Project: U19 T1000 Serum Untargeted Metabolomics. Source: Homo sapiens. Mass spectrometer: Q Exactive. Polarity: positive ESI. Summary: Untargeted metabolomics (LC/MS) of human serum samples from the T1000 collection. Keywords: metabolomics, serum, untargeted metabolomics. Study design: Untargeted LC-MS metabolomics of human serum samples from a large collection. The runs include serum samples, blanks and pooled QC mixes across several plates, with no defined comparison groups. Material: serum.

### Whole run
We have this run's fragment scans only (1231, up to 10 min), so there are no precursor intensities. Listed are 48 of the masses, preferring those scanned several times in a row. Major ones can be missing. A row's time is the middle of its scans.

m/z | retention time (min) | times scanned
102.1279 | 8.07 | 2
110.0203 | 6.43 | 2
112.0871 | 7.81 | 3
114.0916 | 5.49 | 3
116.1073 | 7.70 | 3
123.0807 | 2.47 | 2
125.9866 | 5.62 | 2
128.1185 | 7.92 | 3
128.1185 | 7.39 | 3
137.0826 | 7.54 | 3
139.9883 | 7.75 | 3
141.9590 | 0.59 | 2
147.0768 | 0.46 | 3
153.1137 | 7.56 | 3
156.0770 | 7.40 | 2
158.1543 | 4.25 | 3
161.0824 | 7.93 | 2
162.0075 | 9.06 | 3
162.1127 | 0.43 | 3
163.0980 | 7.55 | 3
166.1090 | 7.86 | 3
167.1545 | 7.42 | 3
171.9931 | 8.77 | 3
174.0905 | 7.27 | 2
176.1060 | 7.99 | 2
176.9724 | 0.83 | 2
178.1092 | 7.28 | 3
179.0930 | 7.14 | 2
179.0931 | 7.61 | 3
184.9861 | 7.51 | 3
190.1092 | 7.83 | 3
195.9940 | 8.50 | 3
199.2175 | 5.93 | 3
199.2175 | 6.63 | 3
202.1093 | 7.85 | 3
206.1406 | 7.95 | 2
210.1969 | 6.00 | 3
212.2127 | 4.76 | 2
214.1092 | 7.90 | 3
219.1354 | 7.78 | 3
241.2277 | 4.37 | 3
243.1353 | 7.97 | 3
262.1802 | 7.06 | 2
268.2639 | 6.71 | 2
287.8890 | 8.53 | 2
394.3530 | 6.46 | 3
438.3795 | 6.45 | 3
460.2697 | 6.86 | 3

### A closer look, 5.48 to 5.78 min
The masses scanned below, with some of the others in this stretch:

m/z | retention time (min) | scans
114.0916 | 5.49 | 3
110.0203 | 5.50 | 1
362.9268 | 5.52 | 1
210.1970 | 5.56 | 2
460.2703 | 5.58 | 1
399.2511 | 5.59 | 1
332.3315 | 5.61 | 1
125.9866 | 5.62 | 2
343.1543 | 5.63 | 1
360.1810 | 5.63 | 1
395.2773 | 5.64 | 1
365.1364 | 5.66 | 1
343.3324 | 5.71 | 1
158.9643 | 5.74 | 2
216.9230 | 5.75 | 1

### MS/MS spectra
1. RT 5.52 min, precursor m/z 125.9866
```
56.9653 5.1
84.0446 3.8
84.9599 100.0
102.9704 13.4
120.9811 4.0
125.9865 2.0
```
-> Likely calcium adduct ion: CaC3H4NO2+.

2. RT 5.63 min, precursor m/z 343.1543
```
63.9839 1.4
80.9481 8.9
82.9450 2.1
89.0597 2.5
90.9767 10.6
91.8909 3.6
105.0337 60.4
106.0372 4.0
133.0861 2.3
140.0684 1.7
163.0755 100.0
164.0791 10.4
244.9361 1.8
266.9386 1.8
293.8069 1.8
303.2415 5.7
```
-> Likely Di(propylene glycol) dibenzoate, CC(COCC(C)OC(=O)c1ccccc1)OC(=O)c1ccccc1 or a close isomer (C20H22O5, [M+H]+). Class: Benzene and substituted derivatives. A better scan would help confirm this.
Chance of each structure for C20H22O5 [M+H]+:
  Di(propylene glycol) dibenzoate, CC(COCC(C)OC(=O)c1ccccc1)OC(=O)c1ccccc1 0.26
  2-(2-benzoyloxypropoxy)propyl benzoate, CC(COC(=O)c1ccccc1)OCC(C)OC(=O)c1ccccc1 0.17
  3-(3-benzoyloxypropoxy)propyl benzoate, O=C(OCCCOCCCOC(=O)c1ccccc1)c1ccccc1 0.06
  2-(1-benzoyloxypropan-2-yloxy)propyl benzoate, CC(COC(=O)c1ccccc1)OC(C)COC(=O)c1ccccc1 0.03
  not listed 0.48
Assigned peaks:
  163.0755 C10H11O2+ loss of C10H12O3
  105.0337 C7H5O+

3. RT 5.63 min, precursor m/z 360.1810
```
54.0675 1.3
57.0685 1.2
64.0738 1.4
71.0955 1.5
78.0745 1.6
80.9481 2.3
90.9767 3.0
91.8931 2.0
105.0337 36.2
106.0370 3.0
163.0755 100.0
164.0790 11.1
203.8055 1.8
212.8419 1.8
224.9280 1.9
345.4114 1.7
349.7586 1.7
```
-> Comes out with scan 2, and together they fit one molecule, C20H22O5, as [M+H]+ there and [M+NH4]+ here. Likely Di(propylene glycol) dibenzoate, CC(COCC(C)OC(=O)c1ccccc1)OC(=O)c1ccccc1 or a close isomer (C20H22O5, [M+NH4]+). Class: Benzene and substituted derivatives. A better scan would help confirm this.
Chance of each structure for C20H22O5 [M+NH4]+:
  Di(propylene glycol) dibenzoate, CC(COCC(C)OC(=O)c1ccccc1)OC(=O)c1ccccc1 0.41
  2-(2-benzoyloxypropoxy)propyl benzoate, CC(COC(=O)c1ccccc1)OCC(C)OC(=O)c1ccccc1 0.15
  2-(1-benzoyloxypropan-2-yloxy)propyl benzoate, CC(COC(=O)c1ccccc1)OC(C)COC(=O)c1ccccc1 0.07
  3-(3-benzoyloxypropoxy)propyl benzoate, O=C(OCCCOCCCOC(=O)c1ccccc1)c1ccccc1 0.05
  not listed 0.32
Assigned peaks:
  163.0755 C10H11O2+ loss of C10H15NO3
  105.0337 C7H5O+

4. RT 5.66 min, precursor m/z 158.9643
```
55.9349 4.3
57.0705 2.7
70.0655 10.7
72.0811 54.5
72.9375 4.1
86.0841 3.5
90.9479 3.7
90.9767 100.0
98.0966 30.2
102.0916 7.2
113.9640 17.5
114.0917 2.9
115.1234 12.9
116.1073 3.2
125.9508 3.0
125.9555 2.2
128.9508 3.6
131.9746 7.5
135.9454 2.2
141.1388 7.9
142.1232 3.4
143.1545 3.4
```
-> Reads as salt cluster ion. A better scan would help confirm this.

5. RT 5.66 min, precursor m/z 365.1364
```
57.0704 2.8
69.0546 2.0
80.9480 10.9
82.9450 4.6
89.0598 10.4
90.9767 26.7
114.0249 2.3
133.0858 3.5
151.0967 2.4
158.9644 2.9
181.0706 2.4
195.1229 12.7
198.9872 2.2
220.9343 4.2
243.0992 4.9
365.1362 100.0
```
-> Comes out with scan 2, and together they fit one molecule, C20H22O5, as [M+H]+ there and [M+Na]+ here. That would make the ion C20H22NaO5+.

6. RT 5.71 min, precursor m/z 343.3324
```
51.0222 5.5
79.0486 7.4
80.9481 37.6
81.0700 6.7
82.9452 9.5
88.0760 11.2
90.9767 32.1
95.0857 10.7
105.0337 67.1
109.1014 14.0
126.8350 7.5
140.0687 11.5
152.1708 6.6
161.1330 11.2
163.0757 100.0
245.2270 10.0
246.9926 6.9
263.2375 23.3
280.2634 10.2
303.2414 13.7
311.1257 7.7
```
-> Ion formula probably C20H43N2O2+. This ion alone may not settle the call.

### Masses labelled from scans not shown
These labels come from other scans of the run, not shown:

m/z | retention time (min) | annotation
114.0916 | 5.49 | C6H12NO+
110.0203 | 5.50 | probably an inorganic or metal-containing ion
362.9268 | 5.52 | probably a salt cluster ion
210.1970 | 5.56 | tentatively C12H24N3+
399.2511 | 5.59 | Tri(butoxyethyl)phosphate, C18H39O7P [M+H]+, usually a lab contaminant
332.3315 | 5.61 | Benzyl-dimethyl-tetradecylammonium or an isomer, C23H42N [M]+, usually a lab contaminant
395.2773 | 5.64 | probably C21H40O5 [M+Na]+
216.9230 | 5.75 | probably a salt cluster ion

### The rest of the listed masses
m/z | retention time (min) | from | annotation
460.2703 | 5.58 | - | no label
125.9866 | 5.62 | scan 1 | probably a calcium adduct ion
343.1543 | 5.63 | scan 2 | likely Di(propylene glycol) dibenzoate or an isomer, C20H22O5 [M+H]+, usually a lab contaminant
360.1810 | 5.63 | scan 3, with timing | probably [M+NH4]+ of the molecule that gives 343.1543 (likely Di(propylene glycol) dibenzoate or an isomer), usually a lab contaminant
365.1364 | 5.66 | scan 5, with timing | probably [M+Na]+ of the molecule that gives 343.1543 (likely Di(propylene glycol) dibenzoate or an isomer), usually a lab contaminant
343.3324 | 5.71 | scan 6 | tentatively C20H43N2O2+
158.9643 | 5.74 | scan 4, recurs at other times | probably a salt cluster ion (perhaps background, or a peak's tail)

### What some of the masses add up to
- At 5.63 min, 3 masses probably come from one molecule, likely Di(propylene glycol) dibenzoate or an isomer (C20H22O5), usually a lab contaminant: 343.1543 [M+H]+, 365.1364 [M+Na]+ and 360.1810 [M+NH4]+.